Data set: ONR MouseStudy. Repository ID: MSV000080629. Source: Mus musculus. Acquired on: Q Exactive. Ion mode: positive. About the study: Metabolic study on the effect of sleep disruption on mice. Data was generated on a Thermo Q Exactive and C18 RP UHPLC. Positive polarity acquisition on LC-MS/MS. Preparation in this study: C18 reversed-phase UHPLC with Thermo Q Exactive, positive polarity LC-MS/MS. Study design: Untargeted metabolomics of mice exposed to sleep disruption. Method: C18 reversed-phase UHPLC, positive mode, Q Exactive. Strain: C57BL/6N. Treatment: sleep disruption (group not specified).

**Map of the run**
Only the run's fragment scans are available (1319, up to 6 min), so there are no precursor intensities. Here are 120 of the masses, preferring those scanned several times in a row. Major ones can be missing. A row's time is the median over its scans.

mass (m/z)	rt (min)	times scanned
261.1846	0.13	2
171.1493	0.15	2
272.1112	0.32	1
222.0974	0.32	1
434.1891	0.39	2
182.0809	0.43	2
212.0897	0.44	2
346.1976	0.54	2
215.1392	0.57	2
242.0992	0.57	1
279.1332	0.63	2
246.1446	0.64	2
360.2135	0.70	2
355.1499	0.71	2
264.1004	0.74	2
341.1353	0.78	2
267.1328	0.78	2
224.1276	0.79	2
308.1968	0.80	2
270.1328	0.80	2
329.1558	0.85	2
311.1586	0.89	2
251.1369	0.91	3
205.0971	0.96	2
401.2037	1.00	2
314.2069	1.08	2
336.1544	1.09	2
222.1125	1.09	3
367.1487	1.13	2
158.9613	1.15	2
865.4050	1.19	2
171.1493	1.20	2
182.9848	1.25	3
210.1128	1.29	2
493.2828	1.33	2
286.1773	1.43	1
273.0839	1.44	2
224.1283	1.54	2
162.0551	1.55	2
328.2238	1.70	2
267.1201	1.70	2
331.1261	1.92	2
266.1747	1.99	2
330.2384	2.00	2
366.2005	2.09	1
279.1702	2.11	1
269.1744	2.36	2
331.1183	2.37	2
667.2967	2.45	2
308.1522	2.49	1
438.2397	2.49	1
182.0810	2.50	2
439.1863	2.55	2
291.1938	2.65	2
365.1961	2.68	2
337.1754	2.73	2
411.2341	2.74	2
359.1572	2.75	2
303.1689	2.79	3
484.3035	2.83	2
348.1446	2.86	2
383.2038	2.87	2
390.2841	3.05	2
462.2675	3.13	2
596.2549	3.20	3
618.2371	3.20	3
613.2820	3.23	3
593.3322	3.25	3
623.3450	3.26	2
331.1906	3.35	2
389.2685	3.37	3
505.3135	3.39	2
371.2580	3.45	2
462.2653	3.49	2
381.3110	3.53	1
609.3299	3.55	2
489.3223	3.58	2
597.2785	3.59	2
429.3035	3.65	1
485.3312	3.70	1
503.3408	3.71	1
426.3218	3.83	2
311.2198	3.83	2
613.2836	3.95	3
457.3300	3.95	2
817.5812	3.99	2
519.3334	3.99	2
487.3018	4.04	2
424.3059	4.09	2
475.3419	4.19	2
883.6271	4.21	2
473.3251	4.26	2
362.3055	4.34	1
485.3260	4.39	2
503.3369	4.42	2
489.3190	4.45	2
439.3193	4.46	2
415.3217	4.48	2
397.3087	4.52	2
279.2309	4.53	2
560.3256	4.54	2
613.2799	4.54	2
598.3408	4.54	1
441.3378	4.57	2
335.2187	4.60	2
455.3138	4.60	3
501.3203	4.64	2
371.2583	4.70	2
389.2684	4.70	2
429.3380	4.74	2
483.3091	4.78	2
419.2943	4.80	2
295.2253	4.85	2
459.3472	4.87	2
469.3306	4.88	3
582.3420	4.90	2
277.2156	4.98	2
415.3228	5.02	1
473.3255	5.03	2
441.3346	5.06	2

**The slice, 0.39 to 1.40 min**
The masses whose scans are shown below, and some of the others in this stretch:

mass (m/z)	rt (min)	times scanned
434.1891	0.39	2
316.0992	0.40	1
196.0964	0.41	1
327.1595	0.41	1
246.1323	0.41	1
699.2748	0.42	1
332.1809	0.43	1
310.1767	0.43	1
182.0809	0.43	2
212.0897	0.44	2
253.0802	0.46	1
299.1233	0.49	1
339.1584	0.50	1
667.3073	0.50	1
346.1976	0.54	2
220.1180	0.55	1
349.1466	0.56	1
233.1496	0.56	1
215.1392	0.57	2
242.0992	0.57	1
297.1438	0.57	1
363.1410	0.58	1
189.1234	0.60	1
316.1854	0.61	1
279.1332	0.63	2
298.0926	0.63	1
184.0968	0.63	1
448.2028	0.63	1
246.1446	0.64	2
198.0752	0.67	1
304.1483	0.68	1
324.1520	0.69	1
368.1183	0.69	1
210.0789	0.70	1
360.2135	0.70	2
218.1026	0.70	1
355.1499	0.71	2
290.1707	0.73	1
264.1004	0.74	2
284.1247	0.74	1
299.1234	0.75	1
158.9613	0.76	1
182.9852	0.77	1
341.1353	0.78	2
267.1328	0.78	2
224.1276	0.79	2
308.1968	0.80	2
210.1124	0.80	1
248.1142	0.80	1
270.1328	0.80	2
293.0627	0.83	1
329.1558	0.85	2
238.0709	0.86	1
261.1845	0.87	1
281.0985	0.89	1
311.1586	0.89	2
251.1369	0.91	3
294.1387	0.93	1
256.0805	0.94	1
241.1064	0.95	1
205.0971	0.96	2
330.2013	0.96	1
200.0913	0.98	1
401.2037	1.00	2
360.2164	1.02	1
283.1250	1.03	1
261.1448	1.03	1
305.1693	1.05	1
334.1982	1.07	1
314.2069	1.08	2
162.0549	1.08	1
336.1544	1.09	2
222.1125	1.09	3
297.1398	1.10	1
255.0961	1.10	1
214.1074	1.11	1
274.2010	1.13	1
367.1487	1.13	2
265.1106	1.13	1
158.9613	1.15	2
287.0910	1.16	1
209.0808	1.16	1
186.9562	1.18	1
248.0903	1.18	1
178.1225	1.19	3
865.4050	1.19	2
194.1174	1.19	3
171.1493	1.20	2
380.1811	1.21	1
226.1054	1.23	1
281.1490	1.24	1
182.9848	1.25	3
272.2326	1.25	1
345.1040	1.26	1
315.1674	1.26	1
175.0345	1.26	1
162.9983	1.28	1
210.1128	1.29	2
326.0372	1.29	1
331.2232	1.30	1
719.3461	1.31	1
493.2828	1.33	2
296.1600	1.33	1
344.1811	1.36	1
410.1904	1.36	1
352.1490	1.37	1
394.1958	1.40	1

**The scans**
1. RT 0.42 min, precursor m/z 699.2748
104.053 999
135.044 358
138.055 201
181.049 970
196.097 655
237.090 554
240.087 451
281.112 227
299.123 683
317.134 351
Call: Best formula C27H46N4O15S as [M+H]+; not identified further.
Peaks: 104.053: C4H10NS+; 135.044: C8H7O2+; 138.055: C7H8NO2+; 181.049: C9H9O4+; 196.097: C10H14NO3+; 240.087: C11H14NO5+; 299.123: C13H19N2O6+

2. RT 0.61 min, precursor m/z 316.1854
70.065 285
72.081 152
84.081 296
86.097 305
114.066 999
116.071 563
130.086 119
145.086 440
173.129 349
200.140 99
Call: Likely formula C14H25N3O5 ([M+H]+, ion C14H26N3O5+). (p = 0.99).
Peaks: 70.065: C4H8N+; 72.081: C4H10N+; 84.081: C5H10N+; 86.097: C5H12N+; 114.066: C4H8N3O+; 116.071: C5H10NO2+; 130.086: C6H12NO2+; 145.086: C7H13O3+; 173.129: C8H17N2O2+; 200.140: C9H18N3O2+

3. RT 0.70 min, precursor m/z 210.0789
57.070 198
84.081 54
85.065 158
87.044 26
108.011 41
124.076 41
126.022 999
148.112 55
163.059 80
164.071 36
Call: Ion formula C7H16NO4S+; adduct and structure open. (p = 0.98). Class: Fatty Acyls.
Peaks: 57.070: C4H9+; 84.081: C5H10N+; 85.065: C5H9O+; 108.011: C2H6NO2S+; 124.076: C7H10NO+; 126.022: C2H8NO3S+

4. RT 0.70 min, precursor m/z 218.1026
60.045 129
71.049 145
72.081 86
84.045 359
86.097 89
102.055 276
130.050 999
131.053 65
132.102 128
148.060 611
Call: [M+H]+ of C9H15NO5; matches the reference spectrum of CCCC(=O)NC(CCC(=O)O)C(=O)O. Isomers are not excluded.
Peaks: 60.045: C2H6NO+; 71.049: C4H7O+; 72.081: C4H10N+; 84.045: C4H6NO+; 102.055: C4H8NO2+; 130.050: C5H8NO3+; 132.102: C6H14NO2+; 148.060: C5H10NO4+

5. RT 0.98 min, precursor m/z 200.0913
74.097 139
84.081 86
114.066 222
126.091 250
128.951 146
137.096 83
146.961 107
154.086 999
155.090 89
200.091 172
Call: Ion formula C9H14NO4+; adduct and structure open. (p = 1.00).
Peaks: 84.081: C5H10N+; 126.091: C7H12NO+; 154.086: C8H12NO2+; 200.091: C9H14NO4+ (precursor)
Ranked candidates for C9H13NO4 [M+H]+: 1-(2-oxopropanoyl)piperidine-2-carboxylic acid, CC(=O)C(=O)N1CCCCC1C(=O)O: 14%; other: 86%

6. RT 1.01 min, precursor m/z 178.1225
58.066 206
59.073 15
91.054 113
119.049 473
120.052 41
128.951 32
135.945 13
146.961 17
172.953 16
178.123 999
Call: Ion formula C11H16NO+; adduct and structure open. (p = 1.00). Class: Benzene and substituted derivatives.
Peaks: 58.066: C3H8N+; 91.054: C7H7+; 119.049: C8H7O+; 178.123: C11H16NO+ (precursor)
Ranked candidates for C11H16NO [M]+: (3-formylphenyl)methyl-trimethylazanium, C[N+](C)(C)Cc1cccc(C=O)c1: 34%; (2-formylphenyl)methyl-trimethylazanium, C[N+](C)(C)Cc1ccccc1C=O: 27%; trimethyl(phenacyl)azanium, C[N+](C)(C)CC(=O)c1ccccc1: 16%; (4-formylphenyl)methyl-trimethylazanium, C[N+](C)(C)Cc1ccc(C=O)cc1: 4%; other: 19%

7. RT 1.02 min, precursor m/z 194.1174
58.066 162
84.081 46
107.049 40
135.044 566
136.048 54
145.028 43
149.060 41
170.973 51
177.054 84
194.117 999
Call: Ion formula C11H16NO2+; adduct and structure open. (p = 1.00).
Peaks: 58.066: C3H8N+; 84.081: C5H10N+; 107.049: C7H7O+; 135.044: C8H7O2+; 149.060: C9H9O2+; 194.117: C11H16NO2+ (precursor)

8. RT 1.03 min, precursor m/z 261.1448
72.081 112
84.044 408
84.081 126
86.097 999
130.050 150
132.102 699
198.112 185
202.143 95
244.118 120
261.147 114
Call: Formula C11H20N2O5, ion [M+H]+. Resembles gamma-Glutamylleucine (C(=O)(O)C(CC(C)C)NC(=O)CCC(N)C(=O)O) but not peak for peak; possibly an isomer. Compound class: Organic acids and derivatives / Carboxylic acids and derivatives.
Peaks: 84.044: C4H6NO+; 86.097: C5H12N+; 130.050: C5H8NO3+; 132.102: C6H14NO2+; 198.112: C10H16NO3+; 244.118: C11H18NO5+; 261.147: C11H21N2O5+ (precursor)

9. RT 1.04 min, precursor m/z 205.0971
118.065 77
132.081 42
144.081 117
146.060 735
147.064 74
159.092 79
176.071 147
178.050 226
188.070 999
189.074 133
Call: C11H12N2O2, seen as [M+H]+. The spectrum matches Tryptophan, NC(Cc1c[nH]c2ccccc12)C(=O)O (MSI level 2). Could also be O=C(O)CNCc1c[nH]c2ccccc12. Class: Indoles and derivatives.
Peaks: 118.065: C8H8N+; 132.081: C9H10N+; 144.081: C10H10N+; 146.060: C9H8NO+; 159.092: C10H11N2+; 188.070: C11H10NO2+

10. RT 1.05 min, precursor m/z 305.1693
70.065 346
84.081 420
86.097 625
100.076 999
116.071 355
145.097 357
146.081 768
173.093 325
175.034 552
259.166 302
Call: Likely formula C13H24N2O6 ([M+H]+, ion C13H25N2O6+). (p = 0.94). Class: Carboxylic acids and derivatives.
Peaks: 70.065: C4H8N+; 84.081: C5H10N+; 86.097: C5H12N+; 100.076: C5H10NO+; 116.071: C5H10NO2+; 145.097: C6H13N2O2+; 146.081: C6H12NO3+; 173.093: C7H13N2O3+; 175.034: C5H7N2O5+; 259.166: C12H23N2O4+
Ranked candidates for C13H24N2O6 [M+H]+: CCC(C)C(NC(=O)C(NC(C)C(=O)O)C(C)O)C(=O)O (in silico): 5%; CCC(C)C(NC(=O)C(C)NC(C(=O)O)C(C)O)C(=O)O (in silico): 5%; other: 90%

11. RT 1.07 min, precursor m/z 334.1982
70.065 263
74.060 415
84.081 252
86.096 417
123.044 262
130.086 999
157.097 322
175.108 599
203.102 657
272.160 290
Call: [M+H]+ of C14H27N3O6; a weak lead is Thr-Thr-Leu, CC(C)CC(NC(=O)C(NC(=O)C(N)C(C)O)C(C)O)C(=O)O or something close to it. (p = 0.51). Class: Polypeptides.
Peaks: 70.065: C4H8N+; 74.060: C3H8NO+; 84.081: C5H10N+; 86.096: C5H12N+; 123.044: C7H7O2+; 130.086: C6H12NO2+; 157.097: C7H13N2O2+; 175.108: C7H15N2O3+; 203.102: C8H15N2O4+; 272.160: C12H22N3O4+
Ranked candidates for C14H27N3O6 [M+H]+: Thr-Thr-Leu, CC(C)CC(NC(=O)C(NC(=O)C(N)C(C)O)C(C)O)C(=O)O: 15%; Thr-Thr-Ile, CCC(C)C(NC(=O)C(NC(=O)C(N)C(C)O)C(C)O)C(=O)O: 11%; other: 74%

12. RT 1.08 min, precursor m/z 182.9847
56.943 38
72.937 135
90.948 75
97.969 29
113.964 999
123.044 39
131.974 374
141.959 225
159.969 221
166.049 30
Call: Reads as inorganic or metal-containing ion. (p = 0.80)

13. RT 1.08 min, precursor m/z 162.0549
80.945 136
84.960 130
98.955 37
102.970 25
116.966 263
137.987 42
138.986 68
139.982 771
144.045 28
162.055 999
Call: Probably not a sample metabolite as such: magnesium adduct ion, MgC3H12N3OS+. (p = 0.56)

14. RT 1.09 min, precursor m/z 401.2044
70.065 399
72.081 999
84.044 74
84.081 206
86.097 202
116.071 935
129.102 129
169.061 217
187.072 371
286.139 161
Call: Likely formula C17H28N4O7 ([M+H]+, ion C17H29N4O7+). (p = 0.93).
Peaks: 70.065: C4H8N+; 72.081: C4H10N+; 84.044: C4H6NO+; 84.081: C5H10N+; 86.097: C5H12N+; 116.071: C5H10NO2+; 129.102: C6H13N2O+; 169.061: C7H9N2O3+; 187.072: C7H11N2O4+; 286.139: C12H20N3O5+
Ranked candidates for C17H28N4O7 [M+H]+: CC(C)C(NC(=O)CNC(=O)C(N)CCC(=O)O)C(=O)N1CCCC1C(=O)O (in silico): 16%; other: 84%

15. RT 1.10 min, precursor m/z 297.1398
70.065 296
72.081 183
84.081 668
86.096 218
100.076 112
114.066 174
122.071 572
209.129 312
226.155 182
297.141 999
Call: Fragments with one fitting formula: 86.096 C5H12N+, 84.081 C5H10N+, 72.081 C4H10N+, 70.065 C4H8N+.

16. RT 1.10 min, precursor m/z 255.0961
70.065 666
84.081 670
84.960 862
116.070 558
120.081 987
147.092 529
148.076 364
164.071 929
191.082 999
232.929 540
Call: Ion formula C11H15N2O5+; adduct and structure open. (p = 0.99). Class: Carboxylic acids and derivatives.
Peaks: 70.065: C4H8N+; 84.081: C5H10N+; 116.070: C5H10NO2+; 120.081: C8H10N+; 147.092: C9H11N2+; 148.076: C9H10NO+; 164.071: C9H10NO2+; 191.082: C10H11N2O2+

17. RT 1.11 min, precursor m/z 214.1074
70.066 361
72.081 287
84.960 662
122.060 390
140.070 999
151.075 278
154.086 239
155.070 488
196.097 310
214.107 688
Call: Likely formula C10H15NO4 ([M+H]+, ion C10H16NO4+). (p = 0.88).
Peaks: 70.066: C4H8N+; 72.081: C4H10N+; 122.060: C7H8NO+; 140.070: C7H10NO2+; 151.075: C9H11O2+; 154.086: C8H12NO2+; 155.070: C8H11O3+; 196.097: C10H14NO3+; 214.107: C10H16NO4+ (precursor)

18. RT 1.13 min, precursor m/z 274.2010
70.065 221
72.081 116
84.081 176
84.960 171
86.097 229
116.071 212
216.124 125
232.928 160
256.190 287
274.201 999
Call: Likely formula C14H27NO4 ([M+H]+, ion C14H28NO4+). (p = 0.90).
Peaks: 70.065: C4H8N+; 72.081: C4H10N+; 84.081: C5H10N+; 86.097: C5H12N+; 116.071: C5H10NO2+; 216.124: C10H18NO4+; 256.190: C14H26NO3+; 274.201: C14H28NO4+ (precursor)

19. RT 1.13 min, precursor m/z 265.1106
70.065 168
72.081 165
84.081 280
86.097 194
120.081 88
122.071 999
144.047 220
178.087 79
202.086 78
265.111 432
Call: Tentative composition C12H17N4OS+. (p = 0.85). Class: Diazines. This scan alone may not settle the call.
Peaks: 70.065: C4H8N+; 72.081: C4H10N+; 84.081: C5H10N+; 86.097: C5H12N+; 120.081: C8H10N+; 122.071: C6H8N3+; 144.047: C6H10NOS+; 265.111: C12H17N4OS+ (precursor)

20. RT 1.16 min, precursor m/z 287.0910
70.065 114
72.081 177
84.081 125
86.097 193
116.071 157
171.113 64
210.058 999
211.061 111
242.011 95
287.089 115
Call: Fragments with one fitting formula: 116.071 C5H10NO2+, 86.097 C5H12N+, 84.081 C5H10N+, 72.081 C4H10N+, 70.065 C4H8N+.

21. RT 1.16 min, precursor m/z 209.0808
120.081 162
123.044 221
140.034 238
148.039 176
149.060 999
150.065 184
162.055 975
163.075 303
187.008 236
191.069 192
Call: Losses from the precursor: CH2O2 to 163.075, C2H4O2 to 149.060. Fragments with one fitting formula: 140.034 C6H6NO3+.

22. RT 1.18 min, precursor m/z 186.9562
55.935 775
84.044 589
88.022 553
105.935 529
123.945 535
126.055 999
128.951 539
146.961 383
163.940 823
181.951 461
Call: Probably not a sample metabolite as such: iron adduct ion, FeC4H5NO4+. (p = 0.92)

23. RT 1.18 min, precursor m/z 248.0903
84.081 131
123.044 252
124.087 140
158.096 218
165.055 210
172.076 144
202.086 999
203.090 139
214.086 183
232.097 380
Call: Likely formula C13H13NO4 ([M+H]+, ion C13H14NO4+). (p = 0.92).
Peaks: 84.081: C5H10N+; 123.044: C7H7O2+; 158.096: C11H12N+; 165.055: C9H9O3+; 172.076: C11H10NO+; 202.086: C12H12NO2+
Ranked candidates for C13H13NO4 [M+H]+: 2-(but-2-ynoylamino)-3-(4-hydroxyphenyl)propanoic acid, CC#CC(=O)NC(Cc1ccc(O)cc1)C(=O)O: 38%; other: 62%

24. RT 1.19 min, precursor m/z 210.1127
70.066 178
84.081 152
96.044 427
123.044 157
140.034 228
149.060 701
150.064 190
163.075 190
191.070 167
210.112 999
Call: Ion formula C11H16NO3+; adduct and structure open. (p = 0.99).
Peaks: 70.066: C4H8N+; 84.081: C5H10N+; 96.044: C5H6NO+; 123.044: C7H7O2+; 140.034: C6H6NO3+; 149.060: C9H9O2+; 163.075: C10H11O2+; 210.112: C11H16NO3+ (precursor)

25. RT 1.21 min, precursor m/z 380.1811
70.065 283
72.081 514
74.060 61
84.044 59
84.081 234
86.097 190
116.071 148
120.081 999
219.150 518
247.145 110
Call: [M+H]+ of C18H25N3O6; a weak lead is Val-Phe-Asp, CC(C)C(N)C(=O)NC(Cc1ccccc1)C(=O)NC(CC(=O)O)C(=O)O or something close to it. (p = 0.61). Class: Polypeptides.
Peaks: 70.065: C4H8N+; 72.081: C4H10N+; 74.060: C3H8NO+; 84.044: C4H6NO+; 84.081: C5H10N+; 86.097: C5H12N+; 116.071: C5H10NO2+; 120.081: C8H10N+; 219.150: C13H19N2O+; 247.145: C14H19N2O2+

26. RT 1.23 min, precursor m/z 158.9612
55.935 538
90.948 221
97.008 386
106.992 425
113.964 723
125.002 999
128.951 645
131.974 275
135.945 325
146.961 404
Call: Reads as inorganic or metal-containing ion. (p = 0.80)

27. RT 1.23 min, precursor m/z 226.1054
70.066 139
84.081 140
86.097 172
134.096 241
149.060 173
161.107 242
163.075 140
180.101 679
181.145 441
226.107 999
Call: Likely formula C11H15NO4 ([M+H]+, ion C11H16NO4+). (p = 0.76).
Peaks: 70.066: C4H8N+; 84.081: C5H10N+; 86.097: C5H12N+; 134.096: C9H12N+; 149.060: C9H9O2+; 163.075: C10H11O2+; 180.101: C10H14NO2+; 226.107: C11H16NO4+ (precursor)

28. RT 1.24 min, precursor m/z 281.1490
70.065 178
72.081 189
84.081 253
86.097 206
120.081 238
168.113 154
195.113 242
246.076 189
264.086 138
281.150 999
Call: Tentative composition C14H21N2O4+. (p = 0.53).
Peaks: 70.065: C4H8N+; 72.081: C4H10N+; 84.081: C5H10N+; 86.097: C5H12N+; 120.081: C8H10N+; 195.113: C10H15N2O2+; 281.150: C14H21N2O4+ (precursor)

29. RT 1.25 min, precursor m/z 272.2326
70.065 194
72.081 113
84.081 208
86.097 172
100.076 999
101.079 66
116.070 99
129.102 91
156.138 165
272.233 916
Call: Likely formula C14H29N3O2 ([M+H]+, ion C14H30N3O2+). (p = 0.90).
Peaks: 70.065: C4H8N+; 72.081: C4H10N+; 84.081: C5H10N+; 86.097: C5H12N+; 100.076: C5H10NO+; 116.070: C5H10NO2+; 129.102: C6H13N2O+; 156.138: C9H18NO+; 272.233: C14H30N3O2+ (precursor)

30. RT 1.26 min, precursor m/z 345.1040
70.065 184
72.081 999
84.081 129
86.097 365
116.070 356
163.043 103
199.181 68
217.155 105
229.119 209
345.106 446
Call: Fragments with one fitting formula: 116.070 C5H10NO2+, 86.097 C5H12N+, 84.081 C5H10N+, 72.081 C4H10N+, 70.065 C4H8N+.

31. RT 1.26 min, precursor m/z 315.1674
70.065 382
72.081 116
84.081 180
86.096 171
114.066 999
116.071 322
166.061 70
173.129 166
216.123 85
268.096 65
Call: Candidate ion formulas, none certain: C13H23N4O5+, score 0.41. Fragments with one fitting formula: 116.071 C5H10NO2+, 86.096 C5H12N+, 84.081 C5H10N+, 72.081 C4H10N+, 70.065 C4H8N+.

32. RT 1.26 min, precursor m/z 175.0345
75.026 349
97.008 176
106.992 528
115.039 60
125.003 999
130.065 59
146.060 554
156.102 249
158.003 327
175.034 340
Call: No confident match or formula.

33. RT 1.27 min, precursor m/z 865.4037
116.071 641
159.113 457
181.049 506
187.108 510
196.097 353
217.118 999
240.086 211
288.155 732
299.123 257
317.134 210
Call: Fragments with one fitting formula: 116.071 C5H10NO2+.

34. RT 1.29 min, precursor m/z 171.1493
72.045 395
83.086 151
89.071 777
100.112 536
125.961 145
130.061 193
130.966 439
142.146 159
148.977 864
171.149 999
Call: Likely formula C9H18N2O ([M+H]+, ion C9H19N2O+).

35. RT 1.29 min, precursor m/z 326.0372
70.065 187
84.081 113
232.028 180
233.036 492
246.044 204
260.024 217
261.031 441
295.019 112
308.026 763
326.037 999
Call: [M+H]+ of C11H11N5O3S2, probably Urothion, CSc1c(C(O)CO)sc2nc3nc(N)[nH]c(=O)c3nc12. (p = 0.77). Class: Pteridines and derivatives.
Peaks: 70.065: C4H8N+; 232.028: C9H6N5OS+; 233.036: C9H7N5OS+•; 246.044: C10H8N5OS+; 260.024: C10H6N5O2S+; 261.031: C10H7N5O2S+•; 295.019: C10H9N5O2S2+•; 308.026: C11H10N5O2S2+; 326.037: C11H12N5O3S2+ (precursor)
Ranked candidates for C11H11N5O3S2 [M+H]+: Urothion, CSc1c(C(O)CO)sc2nc3nc(N)[nH]c(=O)c3nc12: 77%; other: 23%

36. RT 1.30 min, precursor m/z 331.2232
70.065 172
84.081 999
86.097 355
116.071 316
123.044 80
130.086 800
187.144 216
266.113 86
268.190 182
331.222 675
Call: Likely formula C16H30N2O5 ([M+H]+, ion C16H31N2O5+). (p = 0.92). Class: Carboxylic acids and derivatives.
Peaks: 70.065: C4H8N+; 84.081: C5H10N+; 86.097: C5H12N+; 116.071: C5H10NO2+; 123.044: C7H7O2+; 130.086: C6H12NO2+; 187.144: C9H19N2O2+; 268.190: C15H26NO3+; 331.222: C16H31N2O5+ (precursor)
Ranked candidates for C16H30N2O5 [M+H]+: NC(CCCCNC(=O)CCCCCCCCC(=O)O)C(=O)O (in silico): 12%; NCCCCC(NC(=O)CCCCCCCCC(=O)O)C(=O)O (in silico): 7%; other: 81%

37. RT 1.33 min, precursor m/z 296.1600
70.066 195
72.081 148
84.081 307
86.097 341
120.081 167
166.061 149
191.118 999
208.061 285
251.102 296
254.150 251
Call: Likely formula C14H18N2O4 ([M+NH4]+, ion C14H22N3O4+). (p = 0.77).
Peaks: 70.066: C4H8N+; 72.081: C4H10N+; 84.081: C5H10N+; 86.097: C5H12N+; 120.081: C8H10N+; 166.061: C7H8N3O2+; 191.118: C11H15N2O+; 208.061: C10H10NO4+; 251.102: C12H15N2O4+; 254.150: C12H20N3O3+

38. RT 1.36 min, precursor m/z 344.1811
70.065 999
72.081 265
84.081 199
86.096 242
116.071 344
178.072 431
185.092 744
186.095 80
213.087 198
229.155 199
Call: Likely formula C15H25N3O6 ([M+H]+, ion C15H26N3O6+). (p = 0.94).
Peaks: 70.065: C4H8N+; 72.081: C4H10N+; 84.081: C5H10N+; 86.096: C5H12N+; 116.071: C5H10NO2+; 185.092: C8H13N2O3+; 213.087: C9H13N2O4+; 229.155: C11H21N2O3+
Ranked candidates for C15H25N3O6 [M+H]+: Asp-Pro-Ile, CCC(C)C(NC(=O)C1CCCN1C(=O)C(N)CC(=O)O)C(=O)O: 10%; other: 90%

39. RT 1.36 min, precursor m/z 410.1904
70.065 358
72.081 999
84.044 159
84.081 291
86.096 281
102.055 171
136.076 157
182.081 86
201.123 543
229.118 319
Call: Likely formula C19H27N3O7 ([M+H]+, ion C19H28N3O7+). (p = 0.97). Class: Polypeptides.
Peaks: 70.065: C4H8N+; 72.081: C4H10N+; 84.044: C4H6NO+; 84.081: C5H10N+; 86.096: C5H12N+; 102.055: C4H8NO2+; 136.076: C8H10NO+; 182.081: C9H12NO3+; 201.123: C9H17N2O3+; 229.118: C10H17N2O4+
Ranked candidates for C19H27N3O7 [M+H]+: Val-Glu-Tyr, CC(C)C(N)C(=O)NC(CCC(=O)O)C(=O)NC(Cc1ccc(O)cc1)C(=O)O: 48%; Glu-Val-Tyr, CC(C)C(NC(=O)C(N)CCC(=O)O)C(=O)NC(Cc1ccc(O)cc1)C(=O)O: 8%; other: 44%

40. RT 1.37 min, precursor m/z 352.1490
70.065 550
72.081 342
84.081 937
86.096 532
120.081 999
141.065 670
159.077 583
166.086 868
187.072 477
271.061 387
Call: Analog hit: Glu-Val-Phe | CC(C)C(NC(=O)C(N)CCC(=O)O)C(=O)NC(Cc1ccccc1)C(=O)O | [M+H]+ | delta -42.0470 | -C3H6. That gives C16H21N3O6 ([M+H]+). The formula is firmer than the structure.
Peaks: 70.065: C4H8N+; 72.081: C4H10N+; 84.081: C5H10N+; 86.096: C5H12N+; 120.081: C8H10N+; 141.065: C6H9N2O2+; 159.077: C6H11N2O3+; 166.086: C9H12NO2+; 187.072: C7H11N2O4+

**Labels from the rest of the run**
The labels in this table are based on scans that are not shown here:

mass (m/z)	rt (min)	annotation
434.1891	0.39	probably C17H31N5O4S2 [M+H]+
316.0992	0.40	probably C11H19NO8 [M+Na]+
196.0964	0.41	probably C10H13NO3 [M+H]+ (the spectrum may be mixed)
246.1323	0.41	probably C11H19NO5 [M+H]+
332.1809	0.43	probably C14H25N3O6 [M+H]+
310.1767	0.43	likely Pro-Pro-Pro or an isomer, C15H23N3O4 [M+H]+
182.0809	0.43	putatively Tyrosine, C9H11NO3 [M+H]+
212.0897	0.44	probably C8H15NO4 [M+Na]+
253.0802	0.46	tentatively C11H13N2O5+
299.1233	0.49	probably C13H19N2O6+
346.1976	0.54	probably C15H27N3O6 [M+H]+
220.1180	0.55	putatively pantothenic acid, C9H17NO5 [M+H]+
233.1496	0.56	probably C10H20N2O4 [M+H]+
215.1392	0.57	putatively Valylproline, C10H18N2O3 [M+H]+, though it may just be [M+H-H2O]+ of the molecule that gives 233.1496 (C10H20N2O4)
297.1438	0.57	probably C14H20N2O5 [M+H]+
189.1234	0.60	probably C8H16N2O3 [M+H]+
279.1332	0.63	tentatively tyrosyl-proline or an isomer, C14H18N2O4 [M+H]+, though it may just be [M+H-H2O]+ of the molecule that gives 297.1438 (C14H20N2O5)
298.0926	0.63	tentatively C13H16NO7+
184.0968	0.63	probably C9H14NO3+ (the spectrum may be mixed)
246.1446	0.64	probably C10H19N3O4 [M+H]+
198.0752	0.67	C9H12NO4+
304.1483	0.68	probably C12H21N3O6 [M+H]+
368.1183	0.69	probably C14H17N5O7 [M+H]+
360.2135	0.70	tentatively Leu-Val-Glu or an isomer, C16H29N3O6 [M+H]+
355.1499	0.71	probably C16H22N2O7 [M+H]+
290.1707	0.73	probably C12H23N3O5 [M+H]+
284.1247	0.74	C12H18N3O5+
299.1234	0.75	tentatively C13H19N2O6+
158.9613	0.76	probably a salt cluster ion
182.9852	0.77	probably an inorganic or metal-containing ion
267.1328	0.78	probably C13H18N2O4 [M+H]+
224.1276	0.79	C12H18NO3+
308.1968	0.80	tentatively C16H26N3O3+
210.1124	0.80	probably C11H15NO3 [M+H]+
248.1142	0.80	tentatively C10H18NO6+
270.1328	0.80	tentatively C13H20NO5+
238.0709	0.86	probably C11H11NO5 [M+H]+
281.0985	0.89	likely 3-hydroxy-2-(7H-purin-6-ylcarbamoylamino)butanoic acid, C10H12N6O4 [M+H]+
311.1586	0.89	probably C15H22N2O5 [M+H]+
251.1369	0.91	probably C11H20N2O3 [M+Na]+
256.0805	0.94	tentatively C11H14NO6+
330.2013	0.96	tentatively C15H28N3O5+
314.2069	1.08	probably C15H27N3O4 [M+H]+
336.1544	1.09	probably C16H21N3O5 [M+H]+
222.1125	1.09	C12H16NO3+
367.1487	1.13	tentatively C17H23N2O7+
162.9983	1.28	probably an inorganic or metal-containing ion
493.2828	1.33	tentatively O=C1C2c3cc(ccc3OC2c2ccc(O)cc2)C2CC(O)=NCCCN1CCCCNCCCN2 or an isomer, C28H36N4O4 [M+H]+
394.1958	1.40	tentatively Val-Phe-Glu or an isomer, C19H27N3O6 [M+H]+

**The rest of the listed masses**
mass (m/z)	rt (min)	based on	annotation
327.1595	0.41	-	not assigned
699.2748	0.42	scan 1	probably C27H46N4O15S [M+H]+
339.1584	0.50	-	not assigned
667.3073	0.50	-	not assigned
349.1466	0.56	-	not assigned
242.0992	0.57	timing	probably [M+Na]+ of the molecule that gives 220.1180 (putatively pantothenic acid)
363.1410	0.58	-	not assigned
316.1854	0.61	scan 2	probably C14H25N3O5 [M+H]+
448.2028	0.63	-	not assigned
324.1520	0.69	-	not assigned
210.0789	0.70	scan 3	C7H16NO4S+
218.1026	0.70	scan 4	putatively CCCC(=O)NC(CCC(=O)O)C(=O)O, C9H15NO5 [M+H]+
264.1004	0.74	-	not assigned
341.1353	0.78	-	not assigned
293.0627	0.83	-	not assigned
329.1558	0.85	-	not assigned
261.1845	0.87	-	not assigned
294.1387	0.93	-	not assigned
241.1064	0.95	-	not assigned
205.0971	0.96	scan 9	putatively Tryptophan or an isomer, C11H12N2O2 [M+H]+
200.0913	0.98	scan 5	C9H14NO4+
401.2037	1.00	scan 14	probably C17H28N4O7 [M+H]+
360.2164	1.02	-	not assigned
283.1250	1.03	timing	probably [M+Na]+ of the molecule that gives 261.1448 (tentatively gamma-Glutamylleucine or an isomer)
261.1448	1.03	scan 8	tentatively gamma-Glutamylleucine or an isomer, C11H20N2O5 [M+H]+
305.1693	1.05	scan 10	probably C13H24N2O6 [M+H]+
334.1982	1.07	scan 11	tentatively Thr-Thr-Leu or an isomer, C14H27N3O6 [M+H]+
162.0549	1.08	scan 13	probably a magnesium adduct ion
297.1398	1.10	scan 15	not assigned
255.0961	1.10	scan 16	C11H15N2O5+
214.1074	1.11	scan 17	probably C10H15NO4 [M+H]+
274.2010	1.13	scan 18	probably C14H27NO4 [M+H]+
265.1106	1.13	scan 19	tentatively C12H17N4OS+
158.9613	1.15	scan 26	probably an inorganic or metal-containing ion
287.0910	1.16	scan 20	not assigned
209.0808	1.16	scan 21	not assigned
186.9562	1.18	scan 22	probably an iron adduct ion
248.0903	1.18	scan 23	probably C13H13NO4 [M+H]+
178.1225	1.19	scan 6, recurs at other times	C11H16NO+ (perhaps background, or a peak's tail)
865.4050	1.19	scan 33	not assigned
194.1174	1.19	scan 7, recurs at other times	C11H16NO2+ (perhaps background, or a peak's tail)
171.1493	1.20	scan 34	probably C9H18N2O [M+H]+
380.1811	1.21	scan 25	tentatively Val-Phe-Asp or an isomer, C18H25N3O6 [M+H]+
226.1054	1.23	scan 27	probably C11H15NO4 [M+H]+
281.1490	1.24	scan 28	tentatively C14H21N2O4+
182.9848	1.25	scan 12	probably an inorganic or metal-containing ion
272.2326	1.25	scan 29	probably C14H29N3O2 [M+H]+
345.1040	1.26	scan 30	not assigned
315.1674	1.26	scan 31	not assigned
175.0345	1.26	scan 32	not assigned
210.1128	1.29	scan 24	C11H16NO3+
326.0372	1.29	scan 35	likely Urothion, C11H11N5O3S2 [M+H]+
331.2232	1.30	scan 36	probably C16H30N2O5 [M+H]+
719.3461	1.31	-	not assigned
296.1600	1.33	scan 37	probably C14H18N2O4 [M+NH4]+
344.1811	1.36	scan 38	probably C15H25N3O6 [M+H]+
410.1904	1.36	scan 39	probably C19H27N3O7 [M+H]+
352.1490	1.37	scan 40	probably C16H21N3O6 [M+H]+

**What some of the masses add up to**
- At 0.55 min, 2 masses probably come from one molecule, putatively pantothenic acid (C9H17NO5): 220.1180 [M+H]+ and 242.0992 [M+Na]+.
- At 1.03 min, 2 masses probably come from one molecule, tentatively gamma-Glutamylleucine or an isomer (C11H20N2O5): 261.1448 [M+H]+ and 283.1250 [M+Na]+.